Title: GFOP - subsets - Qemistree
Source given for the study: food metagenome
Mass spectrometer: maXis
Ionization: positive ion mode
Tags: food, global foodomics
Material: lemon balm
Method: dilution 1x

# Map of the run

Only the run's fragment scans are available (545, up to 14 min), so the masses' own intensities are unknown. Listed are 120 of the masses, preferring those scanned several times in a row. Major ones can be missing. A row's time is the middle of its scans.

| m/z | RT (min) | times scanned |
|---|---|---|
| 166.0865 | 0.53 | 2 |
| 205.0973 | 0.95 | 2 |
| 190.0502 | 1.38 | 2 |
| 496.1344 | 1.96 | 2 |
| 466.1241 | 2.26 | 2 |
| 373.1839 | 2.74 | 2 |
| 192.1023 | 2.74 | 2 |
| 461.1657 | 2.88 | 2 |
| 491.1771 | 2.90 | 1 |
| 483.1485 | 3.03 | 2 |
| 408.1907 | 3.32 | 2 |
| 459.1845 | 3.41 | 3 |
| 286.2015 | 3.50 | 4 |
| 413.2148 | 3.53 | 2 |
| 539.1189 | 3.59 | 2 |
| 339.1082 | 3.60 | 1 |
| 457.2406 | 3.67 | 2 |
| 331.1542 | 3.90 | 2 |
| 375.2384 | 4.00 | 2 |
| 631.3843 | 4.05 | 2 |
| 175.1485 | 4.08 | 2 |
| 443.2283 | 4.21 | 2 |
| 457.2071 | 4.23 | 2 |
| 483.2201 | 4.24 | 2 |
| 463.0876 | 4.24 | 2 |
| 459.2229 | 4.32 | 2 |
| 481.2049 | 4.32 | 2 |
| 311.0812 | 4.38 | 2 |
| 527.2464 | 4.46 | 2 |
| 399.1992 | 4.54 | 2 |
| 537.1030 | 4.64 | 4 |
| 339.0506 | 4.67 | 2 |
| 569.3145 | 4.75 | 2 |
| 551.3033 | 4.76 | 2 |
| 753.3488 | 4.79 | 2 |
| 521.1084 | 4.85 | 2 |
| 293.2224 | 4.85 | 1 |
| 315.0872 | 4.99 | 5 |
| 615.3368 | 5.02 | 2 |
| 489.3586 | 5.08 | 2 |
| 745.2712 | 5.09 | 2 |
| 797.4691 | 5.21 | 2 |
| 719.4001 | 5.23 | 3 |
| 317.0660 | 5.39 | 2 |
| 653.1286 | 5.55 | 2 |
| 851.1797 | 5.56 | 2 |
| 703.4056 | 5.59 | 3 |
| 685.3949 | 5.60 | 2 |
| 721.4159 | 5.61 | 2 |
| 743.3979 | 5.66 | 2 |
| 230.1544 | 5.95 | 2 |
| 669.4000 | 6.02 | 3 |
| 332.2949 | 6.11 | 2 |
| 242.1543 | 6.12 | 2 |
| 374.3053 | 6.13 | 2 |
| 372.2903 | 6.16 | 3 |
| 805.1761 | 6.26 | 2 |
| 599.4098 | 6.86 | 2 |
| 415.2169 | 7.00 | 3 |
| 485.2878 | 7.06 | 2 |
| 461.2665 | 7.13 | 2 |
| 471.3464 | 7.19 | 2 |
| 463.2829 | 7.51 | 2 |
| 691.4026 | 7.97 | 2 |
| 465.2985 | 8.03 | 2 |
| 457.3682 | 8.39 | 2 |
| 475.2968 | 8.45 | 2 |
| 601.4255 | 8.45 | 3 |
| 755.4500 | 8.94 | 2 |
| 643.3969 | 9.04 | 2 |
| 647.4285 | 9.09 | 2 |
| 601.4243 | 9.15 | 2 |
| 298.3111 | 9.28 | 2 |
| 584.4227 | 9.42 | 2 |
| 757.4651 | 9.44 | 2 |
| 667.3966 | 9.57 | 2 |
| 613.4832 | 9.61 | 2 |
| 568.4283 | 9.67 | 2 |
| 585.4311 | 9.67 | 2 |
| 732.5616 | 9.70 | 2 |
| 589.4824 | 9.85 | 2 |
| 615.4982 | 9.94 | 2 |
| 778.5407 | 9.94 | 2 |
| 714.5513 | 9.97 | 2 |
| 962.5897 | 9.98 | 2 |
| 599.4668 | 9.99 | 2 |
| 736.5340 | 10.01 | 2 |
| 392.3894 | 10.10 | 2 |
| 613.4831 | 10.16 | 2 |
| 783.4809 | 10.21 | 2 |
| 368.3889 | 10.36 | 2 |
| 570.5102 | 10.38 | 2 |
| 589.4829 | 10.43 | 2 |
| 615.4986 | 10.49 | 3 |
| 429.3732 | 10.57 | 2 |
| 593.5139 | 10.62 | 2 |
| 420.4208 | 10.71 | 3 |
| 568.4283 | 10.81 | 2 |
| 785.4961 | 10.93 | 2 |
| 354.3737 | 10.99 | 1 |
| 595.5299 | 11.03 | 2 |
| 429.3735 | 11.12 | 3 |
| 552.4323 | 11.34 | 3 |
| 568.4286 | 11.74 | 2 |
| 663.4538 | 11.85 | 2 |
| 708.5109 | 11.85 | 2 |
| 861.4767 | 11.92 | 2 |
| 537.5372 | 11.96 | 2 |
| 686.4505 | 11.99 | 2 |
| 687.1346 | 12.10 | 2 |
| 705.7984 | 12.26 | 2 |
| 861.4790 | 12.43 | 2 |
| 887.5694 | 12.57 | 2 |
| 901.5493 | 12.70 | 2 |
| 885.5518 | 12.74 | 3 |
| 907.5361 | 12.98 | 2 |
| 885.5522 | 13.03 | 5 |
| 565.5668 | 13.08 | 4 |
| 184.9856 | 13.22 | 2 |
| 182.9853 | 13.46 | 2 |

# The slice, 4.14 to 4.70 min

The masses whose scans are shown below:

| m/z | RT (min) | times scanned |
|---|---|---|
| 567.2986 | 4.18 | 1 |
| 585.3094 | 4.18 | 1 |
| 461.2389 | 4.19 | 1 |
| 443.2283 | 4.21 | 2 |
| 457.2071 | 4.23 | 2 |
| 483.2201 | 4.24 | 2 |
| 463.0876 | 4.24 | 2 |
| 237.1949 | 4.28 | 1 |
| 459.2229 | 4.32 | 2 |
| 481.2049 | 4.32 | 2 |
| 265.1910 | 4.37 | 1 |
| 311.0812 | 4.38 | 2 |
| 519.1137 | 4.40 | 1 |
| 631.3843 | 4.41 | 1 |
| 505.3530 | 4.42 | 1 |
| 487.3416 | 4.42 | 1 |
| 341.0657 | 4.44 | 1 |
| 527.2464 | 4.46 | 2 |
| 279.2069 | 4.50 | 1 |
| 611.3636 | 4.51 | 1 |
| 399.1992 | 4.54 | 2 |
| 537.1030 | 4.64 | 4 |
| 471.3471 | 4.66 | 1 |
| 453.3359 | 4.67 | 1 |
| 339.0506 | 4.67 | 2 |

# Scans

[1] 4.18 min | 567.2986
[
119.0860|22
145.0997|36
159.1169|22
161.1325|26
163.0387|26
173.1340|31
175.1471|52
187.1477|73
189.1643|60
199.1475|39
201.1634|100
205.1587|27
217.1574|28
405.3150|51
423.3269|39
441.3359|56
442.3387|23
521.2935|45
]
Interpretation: Ion formula probably C30H47O8S+. Confidence 0.78.
Peak assignments:
  521.2935: C29H45O6S+ (CH2O2 lost)
  441.3359: C29H45O3+ (CH2O5S lost)
  423.3269: C29H43O2+ (CH4O6S lost)
  405.3150: C29H41O+
  205.1587: C14H21O+
  201.1634: C15H21+
  199.1475: C15H19+
  189.1643: C14H21+
  187.1477: C14H19+
  175.1471: C13H19+
  163.0387: C9H7O3+
  161.1325: C12H17+
  159.1169: C12H15+
  119.0860: C9H11+

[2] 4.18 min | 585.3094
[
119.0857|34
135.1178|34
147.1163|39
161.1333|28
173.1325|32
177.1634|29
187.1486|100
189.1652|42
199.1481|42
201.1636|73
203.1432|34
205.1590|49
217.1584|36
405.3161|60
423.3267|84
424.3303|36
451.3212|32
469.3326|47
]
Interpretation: Ion C30H49O9S+, likely [M+H]+ of C30H48O9S; structure open. Confidence 0.92.
Peak assignments:
  423.3267: C29H43O2+
  405.3161: C29H41O+
  217.1584: C15H21O+
  205.1590: C14H21O+
  203.1432: C14H19O+
  201.1636: C15H21+
  199.1481: C15H19+
  187.1486: C14H19+
  177.1634: C13H21+
  173.1325: C13H17+
  161.1333: C12H17+
  147.1163: C11H15+
  135.1178: C10H15+
  119.0857: C9H11+

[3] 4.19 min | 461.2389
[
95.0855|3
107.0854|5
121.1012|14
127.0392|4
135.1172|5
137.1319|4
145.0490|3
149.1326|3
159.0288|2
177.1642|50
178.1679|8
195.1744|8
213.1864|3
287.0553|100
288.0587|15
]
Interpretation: Ion C22H37O10+, likely [M+H]+ of C22H36O10; structure open. Some main peaks are unassigned, so the spectrum may be mixed.

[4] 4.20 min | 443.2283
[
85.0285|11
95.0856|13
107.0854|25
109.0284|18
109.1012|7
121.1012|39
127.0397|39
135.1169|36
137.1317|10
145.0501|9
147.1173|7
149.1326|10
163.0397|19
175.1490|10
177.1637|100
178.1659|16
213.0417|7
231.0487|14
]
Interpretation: The ion is C22H35O9+. Confidence 0.99.
Peak assignments:
  177.1637: C13H21+
  175.1490: C13H19+
  163.0397: C9H7O3+
  149.1326: C11H17+
  147.1173: C11H15+
  145.0501: C6H9O4+
  137.1317: C10H17+
  135.1169: C10H15+
  127.0397: C6H7O3+
  121.1012: C9H13+
  109.1012: C8H13+
  109.0284: C6H5O2+
  107.0854: C8H11+
  95.0856: C7H11+
  85.0285: C4H5O2+

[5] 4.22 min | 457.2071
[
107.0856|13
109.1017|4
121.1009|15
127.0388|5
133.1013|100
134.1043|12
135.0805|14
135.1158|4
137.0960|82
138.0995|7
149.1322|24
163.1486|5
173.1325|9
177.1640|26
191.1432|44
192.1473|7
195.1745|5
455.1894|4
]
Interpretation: Ion C22H33O10+, likely [M+H]+ of C22H32O10; structure open. Confidence 0.95. Class: Fatty Acyls.
Chance of each structure for C22H32O10 [M+H]+:
  CC1=CC(=O)CC(C)(C)C1C=CC(C)OC1OC(COC(=O)CC(=O)O)C(O)C(O)C1O (in silico) (0.21)
  other (0.79)
Peak assignments:
  195.1745: C13H23O+
  191.1432: C13H19O+
  177.1640: C13H21+
  173.1325: C13H17+
  163.1486: C12H19+
  149.1322: C11H17+
  137.0960: C9H13O+
  135.1158: C10H15+
  135.0805: C9H11O+
  133.1013: C10H13+
  127.0388: C6H7O3+
  121.1009: C9H13+
  109.1017: C8H13+
  107.0856: C8H11+

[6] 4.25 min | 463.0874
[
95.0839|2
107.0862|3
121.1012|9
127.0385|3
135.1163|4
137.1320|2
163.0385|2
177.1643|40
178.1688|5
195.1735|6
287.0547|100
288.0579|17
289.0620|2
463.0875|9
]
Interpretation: [M+H]+ of C21H18O12; probably Luteolin 7-glucuronide, O=C(O)C1OC(Oc2cc(O)c3c(=O)cc(-c4ccc(O)c(O)c4)oc3c2)C(O)C(O)C1O or a near isomer. Confidence 0.76. Class: Flavonoids.
Peak assignments:
  463.0875: C21H19O12+ (precursor)
  287.0547: C15H11O6+ (C6H8O6 lost)
  121.1012: C9H13+

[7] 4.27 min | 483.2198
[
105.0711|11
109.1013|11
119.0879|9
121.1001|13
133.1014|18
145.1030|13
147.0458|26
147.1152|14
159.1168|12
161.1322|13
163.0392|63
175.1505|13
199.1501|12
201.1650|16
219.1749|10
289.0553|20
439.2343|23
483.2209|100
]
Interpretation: Comes out with scan 3, and together they fit one molecule, C22H36O10, as [M+H]+ there and [M+Na]+ here. So this ion is probably C22H36NaO10+.

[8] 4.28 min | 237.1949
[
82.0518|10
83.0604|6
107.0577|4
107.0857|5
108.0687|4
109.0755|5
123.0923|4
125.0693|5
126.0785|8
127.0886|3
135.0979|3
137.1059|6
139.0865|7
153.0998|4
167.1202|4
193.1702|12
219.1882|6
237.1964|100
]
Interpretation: Small ions: 139.0865 C7H11N2O+, 109.0755 C6H9N2+, 107.0857 C8H11+, 83.0604 C4H7N2+.

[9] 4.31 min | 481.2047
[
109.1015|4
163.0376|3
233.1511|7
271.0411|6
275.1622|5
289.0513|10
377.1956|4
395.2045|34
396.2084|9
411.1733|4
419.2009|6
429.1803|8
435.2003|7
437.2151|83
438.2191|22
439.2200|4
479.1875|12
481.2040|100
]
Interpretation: Ion C22H34NaO10+, likely [M+Na]+ of C22H34O10; structure open. Confidence 0.93.
Peak assignments:
  481.2040: C22H34NaO10+ (precursor)
  437.2151: C21H34NaO8+ (CO2 lost)
  435.2003: C21H32NaO8+ (CH2O2 lost)
  395.2045: C19H32NaO7+ (C3H2O3 lost)
  377.1956: C21H29O6+
  275.1622: C15H24NaO3+
  233.1511: C13H22NaO2+
  109.1015: C8H13+

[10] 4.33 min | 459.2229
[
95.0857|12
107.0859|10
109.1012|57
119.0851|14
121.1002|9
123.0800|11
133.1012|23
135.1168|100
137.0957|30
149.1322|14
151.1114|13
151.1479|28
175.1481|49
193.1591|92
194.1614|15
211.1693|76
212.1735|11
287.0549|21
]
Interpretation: Comes out with scan 9, and the two masses fit one molecule, C22H34O10, as [M+Na]+ there and [M+H]+ here. Tentatively CC1=CC(=O)CC(C)(C)C1CCC(C)OC1OC(COC(=O)CC(=O)O)C(O)C(O)C1O or a related isomer (C22H34O10, [M+H]+). Confidence 0.68. Class: Fatty Acyls.
Peak assignments:
  211.1693: C13H23O2+
  193.1591: C13H21O+
  175.1481: C13H19+
  151.1479: C11H19+
  151.1114: C10H15O+
  149.1322: C11H17+
  137.0957: C9H13O+
  135.1168: C10H15+
  133.1012: C10H13+
  123.0800: C8H11O+
  121.1002: C9H13+
  119.0851: C9H11+
  109.1012: C8H13+
  107.0859: C8H11+
  95.0857: C7H11+

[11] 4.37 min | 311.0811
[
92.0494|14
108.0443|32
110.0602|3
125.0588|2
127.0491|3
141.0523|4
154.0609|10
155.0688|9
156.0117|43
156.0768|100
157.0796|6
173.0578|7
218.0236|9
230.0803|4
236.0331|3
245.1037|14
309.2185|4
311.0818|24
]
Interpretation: Likely Sulfadimethoxine, COc1cc(NS(=O)(=O)c2ccc(N)cc2)nc(OC)n1 (C12H14N4O4S, [M+H]+). Confidence 0.79. Class: Benzene and substituted derivatives.
Chance of each structure for C12H14N4O4S [M+H]+:
  Sulfadimethoxine, COc1cc(NS(=O)(=O)c2ccc(N)cc2)nc(OC)n1 (0.79)
  sulphamoprine, COc1cc(OC)nc(NS(=O)(=O)c2ccc(N)cc2)n1 (0.09)
  Sulfadoxine, COc1ncnc(NS(=O)(=O)c2ccc(N)cc2)c1OC (0.05)
  other (0.07)
Peak assignments:
  311.0818: C12H15N4O4S+ (precursor)
  245.1037: C12H13N4O2+ (H2O2S lost)
  218.0236: C6H8N3O4S+ (piece *S(=O)(=O)Nc1cc(OC)nc(OC)n1)
  156.0768: C6H10N3O2+ (piece *Nc1cc(OC)nc(OC)n1)
  156.0117: C6H6NO2S+ (piece *S(=O)(=O)c1ccc(N)cc1)
  154.0609: C6H8N3O2+ (piece *Nc1cc(OC)nc(OC)n1)
  108.0443: C6H6NO+
  92.0494: C6H6N+ (piece *c1ccc(N)cc1)

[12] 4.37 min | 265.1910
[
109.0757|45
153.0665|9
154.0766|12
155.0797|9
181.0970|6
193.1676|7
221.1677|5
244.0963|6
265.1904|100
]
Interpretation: Ion formula probably C15H25N2O2+. Confidence 0.89.
Peak assignments:
  265.1904: C15H25N2O2+ (precursor)
  181.0970: C9H13N2O2+ (C6H12 lost)
  153.0665: C7H9N2O2+ (C8H16 lost)
  109.0757: C6H9N2+ (C9H16O2 lost)

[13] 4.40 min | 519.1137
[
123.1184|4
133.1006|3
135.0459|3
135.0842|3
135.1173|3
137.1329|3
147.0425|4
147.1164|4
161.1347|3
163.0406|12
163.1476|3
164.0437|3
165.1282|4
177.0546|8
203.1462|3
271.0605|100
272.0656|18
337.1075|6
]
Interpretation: Ion C24H23O13+, likely [M+H]+ of C24H22O13; structure open. Confidence 0.76.
Peak assignments:
  337.1075: C20H17O5+ (C4H6O8 lost)
  271.0605: C15H11O5+
  177.0546: C10H9O3+
  147.1164: C11H15+

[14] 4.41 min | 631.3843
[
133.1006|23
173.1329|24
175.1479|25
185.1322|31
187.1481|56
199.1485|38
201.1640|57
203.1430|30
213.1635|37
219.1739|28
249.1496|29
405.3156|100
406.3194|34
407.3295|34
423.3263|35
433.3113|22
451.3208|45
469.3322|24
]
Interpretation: The ion is C36H55O9+. Confidence 0.97.
Peak assignments:
  469.3322: C30H45O4+ (C6H10O5 lost)
  451.3208: C30H43O3+ (C6H12O6 lost)
  433.3113: C30H41O2+ (C6H14O7 lost)
  423.3263: C29H43O2+
  407.3295: C29H43O+
  405.3156: C29H41O+
  219.1739: C15H23O+
  213.1635: C16H21+
  203.1430: C14H19O+
  201.1640: C15H21+
  199.1485: C15H19+
  187.1481: C14H19+
  185.1322: C14H17+
  175.1479: C13H19+
  173.1329: C13H17+
  133.1006: C10H13+

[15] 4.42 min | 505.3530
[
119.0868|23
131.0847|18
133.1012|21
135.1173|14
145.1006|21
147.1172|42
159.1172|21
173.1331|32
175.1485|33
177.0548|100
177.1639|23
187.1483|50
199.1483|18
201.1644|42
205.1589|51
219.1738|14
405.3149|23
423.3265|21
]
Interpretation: Tentatively Myrianthic acid, CC1CCC2(C(=O)O)CCC3(C)C(=CCC4C5(C)CC(O)C(O)C(C)(CO)C5CCC43C)C2C1(C)O or a related isomer (C30H48O6, [M+H]+). Confidence 0.65.
Chance of each structure for C30H48O6 [M+H]+:
  Myrianthic acid, CC1CCC2(C(=O)O)CCC3(C)C(=CCC4C5(C)CC(O)C(O)C(C)(CO)C5CCC43C)C2C1(C)O (0.16)
  Arjungenin, CC1(C)CCC2(C(=O)O)CCC3(C)C(=CCC4C5(C)CC(O)C(O)C(C)(CO)C5CCC43C)C2C1O (0.13)
  other (0.71)
Peak assignments:
  423.3265: C29H43O2+
  405.3149: C29H41O+
  219.1738: C15H23O+
  205.1589: C14H21O+
  201.1644: C15H21+
  199.1483: C15H19+
  187.1483: C14H19+
  177.1639: C13H21+
  177.0548: C10H9O3+
  175.1485: C13H19+
  173.1331: C13H17+
  159.1172: C12H15+
  147.1172: C11H15+
  145.1006: C11H13+
  135.1173: C10H15+
  133.1012: C10H13+
  131.0847: C10H11+

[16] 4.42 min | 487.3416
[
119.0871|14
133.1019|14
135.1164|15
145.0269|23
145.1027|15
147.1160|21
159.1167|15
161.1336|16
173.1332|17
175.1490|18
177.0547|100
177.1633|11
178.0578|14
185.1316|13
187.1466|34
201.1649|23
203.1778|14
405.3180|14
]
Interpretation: Comes out with scan 15, and together they fit one molecule, C30H48O6, as [M+H]+ there and [M+H-H2O]+ here. That would make the ion C30H47O5+.
Peak assignments:
  185.1316: C14H17+
  177.1633: C13H21+
  177.0547: C10H9O3+
  175.1490: C13H19+
  173.1332: C13H17+
  159.1167: C12H15+
  147.1160: C11H15+
  135.1164: C10H15+
  133.1019: C10H13+

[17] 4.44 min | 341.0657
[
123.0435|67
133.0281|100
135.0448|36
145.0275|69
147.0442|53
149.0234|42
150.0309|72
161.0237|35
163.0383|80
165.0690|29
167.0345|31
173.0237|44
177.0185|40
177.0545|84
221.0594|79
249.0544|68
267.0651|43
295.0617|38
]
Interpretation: Ion C18H13O7+, likely [M+H]+ of C18H12O7; structure open. Confidence 0.94.
Chance of each structure for C18H12O7 [M+H]+:
  O=C1OC(=Cc2ccc(O)c(O)c2)C(O)=C(c2ccc(O)cc2)C1=O (0.41)
  O=C(O)C=Cc1ccc2c(c1)OC(=Cc1ccc(O)c(O)c1)C(=O)O2 (in silico) (0.03)
  other (0.56)
Peak assignments:
  267.0651: C16H11O4+ (C2H2O3 lost)
  249.0544: C16H9O3+ (C2H4O4 lost)
  221.0594: C15H9O2+ (C3H4O5 lost)
  177.0545: C10H9O3+ (C8H4O4 lost)
  177.0185: C9H5O4+ (C9H8O3 lost)
  167.0345: C8H7O4+ (C10H6O3 lost)
  165.0690: C13H9+ (C5H4O7 lost)
  163.0383: C9H7O3+ (C9H6O4 lost)
  161.0237: C9H5O3+ (C9H8O4 lost)
  150.0309: C8H6O3+•
  149.0234: C8H5O3+ (C10H8O4 lost)
  147.0442: C9H7O2+ (C9H6O5 lost)
  145.0275: C9H5O2+ (C9H8O5 lost)
  135.0448: C8H7O2+
  133.0281: C8H5O2+
  123.0435: C7H7O2+

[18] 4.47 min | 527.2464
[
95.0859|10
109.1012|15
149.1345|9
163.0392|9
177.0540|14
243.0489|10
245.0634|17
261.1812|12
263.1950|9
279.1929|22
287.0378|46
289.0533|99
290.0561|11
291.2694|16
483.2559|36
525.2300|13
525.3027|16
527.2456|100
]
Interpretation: Ion C24H40NaO11+, likely [M+Na]+ of C24H40O11; structure open. Confidence 0.80.
Peak assignments:
  527.2456: C24H40NaO11+ (precursor)
  483.2559: C23H40NaO9+ (CO2 lost)
  289.0533: C9H14NaO9+
  287.0378: C9H12NaO9+
  279.1929: C15H28NaO3+
  245.0634: C8H14NaO7+
  243.0489: C10H11O7+
  177.0540: C10H9O3+
  163.0392: C9H7O3+
  109.1012: C8H13+
  95.0859: C7H11+

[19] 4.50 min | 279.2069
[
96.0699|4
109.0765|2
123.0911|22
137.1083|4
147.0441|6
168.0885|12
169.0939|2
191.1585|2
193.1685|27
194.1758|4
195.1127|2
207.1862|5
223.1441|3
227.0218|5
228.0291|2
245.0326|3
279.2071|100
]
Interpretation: Ion formula probably C16H27N2O2+. Confidence 0.74.
Peak assignments:
  279.2071: C16H27N2O2+ (precursor)
  223.1441: C12H19N2O2+ (C4H8 lost)
  207.1862: C13H23N2+ (C3H4O2 lost)
  195.1127: C10H15N2O2+ (C6H12 lost)
  168.0885: C8H12N2O2+•
  147.0441: C9H7O2+
  137.1083: C8H13N2+ (C8H14O2 lost)
  123.0911: C7H11N2+ (C9H16O2 lost)
  109.0765: C6H9N2+ (C10H18O2 lost)

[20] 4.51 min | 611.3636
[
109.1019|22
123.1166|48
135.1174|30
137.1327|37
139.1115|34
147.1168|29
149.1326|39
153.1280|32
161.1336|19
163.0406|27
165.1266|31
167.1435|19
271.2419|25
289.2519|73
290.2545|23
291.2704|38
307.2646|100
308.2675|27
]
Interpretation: Small ions: 167.1435 C11H19O+, 149.1326 C11H17+, 147.1168 C11H15+, 139.1115 C9H15O+, 137.1327 C10H17+, 123.1166 C9H15+.

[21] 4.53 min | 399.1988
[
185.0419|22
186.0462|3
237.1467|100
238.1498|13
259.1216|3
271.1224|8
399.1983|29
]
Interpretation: Ion C18H32NaO8+, likely [M+Na]+ of C18H32O8; structure open. Confidence 0.99. Class: Fatty Acyls.
Peak assignments:
  399.1983: C18H32NaO8+ (precursor)
  237.1467: C12H22NaO3+ (C6H10O5 lost)
  185.0419: C6H10NaO5+

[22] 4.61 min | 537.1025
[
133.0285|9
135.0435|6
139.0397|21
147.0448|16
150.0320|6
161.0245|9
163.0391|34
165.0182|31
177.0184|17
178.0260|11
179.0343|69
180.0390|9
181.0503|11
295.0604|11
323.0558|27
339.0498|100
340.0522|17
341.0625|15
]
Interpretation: Ion C27H21O12+, likely [M+H]+ of C27H20O12; structure open. Confidence 0.97.
Chance of each structure for C27H20O12 [M+H]+:
  Sagecoumarin, O=C(C=Cc1ccc(Oc2cc3cc(O)c(O)cc3oc2=O)c(O)c1)OC(Cc1ccc(O)c(O)c1)C(=O)O (0.24)
  other (0.76)
Peak assignments:
  339.0498: C18H11O7+ (C9H10O5 lost)
  323.0558: C18H11O6+
  295.0604: C17H11O5+
  181.0503: C9H9O4+
  179.0343: C9H7O4+
  178.0260: C9H6O4+•
  177.0184: C9H5O4+
  165.0182: C8H5O4+
  163.0391: C9H7O3+
  147.0448: C9H7O2+
  139.0397: C7H7O3+
  135.0435: C8H7O2+
  133.0285: C8H5O2+

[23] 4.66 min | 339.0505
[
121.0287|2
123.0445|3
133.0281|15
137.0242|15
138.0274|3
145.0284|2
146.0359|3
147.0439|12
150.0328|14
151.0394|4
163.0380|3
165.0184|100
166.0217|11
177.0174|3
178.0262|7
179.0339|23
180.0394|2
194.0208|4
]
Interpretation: Ion C18H11O7+, likely [M+H]+ of C18H10O7; structure open. Confidence 0.98. Class: Coumarins and derivatives.
Chance of each structure for C18H10O7 [M+H]+:
  edgeworthin, O=c1ccc2ccc(Oc3cc4cc(O)c(O)cc4oc3=O)cc2o1 (0.45)
  other (0.55)
Peak assignments:
  165.0184: C8H5O4+ (C10H6O3 lost)
  137.0242: C7H5O3+
  133.0281: C8H5O2+

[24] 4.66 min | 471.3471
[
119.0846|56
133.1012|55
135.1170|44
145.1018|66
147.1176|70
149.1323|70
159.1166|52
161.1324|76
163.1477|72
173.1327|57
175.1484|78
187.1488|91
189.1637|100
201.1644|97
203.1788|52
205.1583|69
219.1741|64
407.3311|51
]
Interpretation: Ion C30H47O4+, likely [M+H]+ of C30H46O4; structure open. Confidence 0.78. Class: Prenol lipids.
Chance of each structure:
  CC1(C)CCC2(C(=O)O)CCC3(C)C(=CCC4C5(C)CCC(=O)C(C)(CO)C5CCC43C)C2C1 as [M+H]+ (0.04)
  C=C(C)C1CCC2(C(=O)O)CCC3(C)C(CCC4C5(C)CCC(=O)C(C)(C)C5C(O)CC43C)C12 as [M+H]+ (0.04)
  Asiatic Acid, CC1CCC2(C(=O)O)CCC3(C)C(=CCC4C5(C)CC(O)C(O)C(C)(CO)C5CCC43C)C2C1C as [M+H-H2O]+ (0.03)
  other (0.89)
Peak assignments:
  407.3311: C29H43O+ (CH2O2 + H2O lost)
  219.1741: C15H23O+
  205.1583: C14H21O+
  203.1788: C15H23+
  201.1644: C15H21+
  189.1637: C14H21+
  187.1488: C14H19+
  175.1484: C13H19+
  173.1327: C13H17+
  163.1477: C12H19+
  161.1324: C12H17+
  159.1166: C12H15+
  149.1323: C11H17+
  147.1176: C11H15+
  145.1018: C11H13+
  135.1170: C10H15+
  133.1012: C10H13+
  119.0846: C9H11+

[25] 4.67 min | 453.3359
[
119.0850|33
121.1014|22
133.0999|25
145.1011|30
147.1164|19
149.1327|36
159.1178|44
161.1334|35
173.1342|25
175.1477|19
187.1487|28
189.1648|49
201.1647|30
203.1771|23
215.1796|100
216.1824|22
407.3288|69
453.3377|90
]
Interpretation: Comes out with scan 24, and together they fit one molecule, C30H46O4, as [M+H]+ there and [M+H-H2O]+ here. That would make the ion C30H45O3+.
Peak assignments:
  453.3377: C30H45O3+ (precursor)
  215.1796: C16H23+
  187.1487: C14H19+
  175.1477: C13H19+
  161.1334: C12H17+
  159.1178: C12H15+
  149.1327: C11H17+
  147.1164: C11H15+
  145.1011: C11H13+
  121.1014: C9H13+
  119.0850: C9H11+

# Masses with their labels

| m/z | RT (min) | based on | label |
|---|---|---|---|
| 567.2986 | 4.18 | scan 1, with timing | probably [M+H-H2O]+ of the molecule that gives 585.3094 (C30H48O9S) |
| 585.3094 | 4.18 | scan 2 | probably C30H48O9S [M+H]+ |
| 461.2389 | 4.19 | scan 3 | probably C22H36O10 [M+H]+ (the spectrum may be mixed) |
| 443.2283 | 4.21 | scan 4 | C22H35O9+ |
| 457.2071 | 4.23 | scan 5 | probably C22H32O10 [M+H]+ |
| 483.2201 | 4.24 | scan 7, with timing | probably [M+Na]+ of the molecule that gives 461.2389 (C22H36O10) |
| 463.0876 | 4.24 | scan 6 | likely Luteolin 7-glucuronide or an isomer, C21H18O12 [M+H]+ |
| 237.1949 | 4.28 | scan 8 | unknown |
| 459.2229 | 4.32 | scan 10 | tentatively CC1=CC(=O)CC(C)(C)C1CCC(C)OC1OC(COC(=O)CC(=O)O)C(O)C(O)C1O or an isomer, C22H34O10 [M+H]+ |
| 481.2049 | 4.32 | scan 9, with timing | probably [M+Na]+ of the molecule that gives 459.2229 (C22H34O10) |
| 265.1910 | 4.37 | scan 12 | tentatively C15H25N2O2+ |
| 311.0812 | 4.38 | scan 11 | likely Sulfadimethoxine, C12H14N4O4S [M+H]+, often an added standard |
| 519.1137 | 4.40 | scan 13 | probably C24H22O13 [M+H]+ |
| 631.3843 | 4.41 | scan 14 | C36H55O9+ |
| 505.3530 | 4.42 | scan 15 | tentatively Myrianthic acid or an isomer, C30H48O6 [M+H]+ |
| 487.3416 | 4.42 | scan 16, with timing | probably [M+H-H2O]+ of the molecule that gives 505.3530 (tentatively Myrianthic acid or an isomer) |
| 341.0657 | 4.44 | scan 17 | probably C18H12O7 [M+H]+ |
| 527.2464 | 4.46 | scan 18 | probably C24H40O11 [M+Na]+ |
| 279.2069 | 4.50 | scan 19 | tentatively C16H27N2O2+ |
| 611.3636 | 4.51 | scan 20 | unknown |
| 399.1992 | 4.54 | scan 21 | probably C18H32O8 [M+Na]+ |
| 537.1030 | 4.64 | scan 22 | probably C27H20O12 [M+H]+ |
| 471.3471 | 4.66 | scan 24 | probably C30H46O4 [M+H]+ |
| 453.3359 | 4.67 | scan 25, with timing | probably [M+H-H2O]+ of the molecule that gives 471.3471 (C30H46O4) |
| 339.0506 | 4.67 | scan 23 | probably C18H10O7 [M+H]+ |

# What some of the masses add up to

- At 4.18 min, 2 masses probably come from one molecule, C30H48O9S: 585.3094 [M+H]+ and 567.2986 [M+H-H2O]+.
- At 4.19 min, 2 masses probably come from one molecule, C22H36O10: 461.2389 [M+H]+ and 483.2201 [M+Na]+.
- At 4.32 min, 2 masses probably come from one molecule, tentatively CC1=CC(=O)CC(C)(C)C1CCC(C)OC1OC(COC(=O)CC(=O)O)C(O)C(O)C1O or an isomer (C22H34O10): 459.2229 [M+H]+ and 481.2049 [M+Na]+.
- At 4.42 min, 2 masses probably come from one molecule, tentatively Myrianthic acid or an isomer (C30H48O6): 505.3530 [M+H]+ and 487.3416 [M+H-H2O]+.
- At 4.66 min, 2 masses probably come from one molecule, C30H46O4: 471.3471 [M+H]+ and 453.3359 [M+H-H2O]+.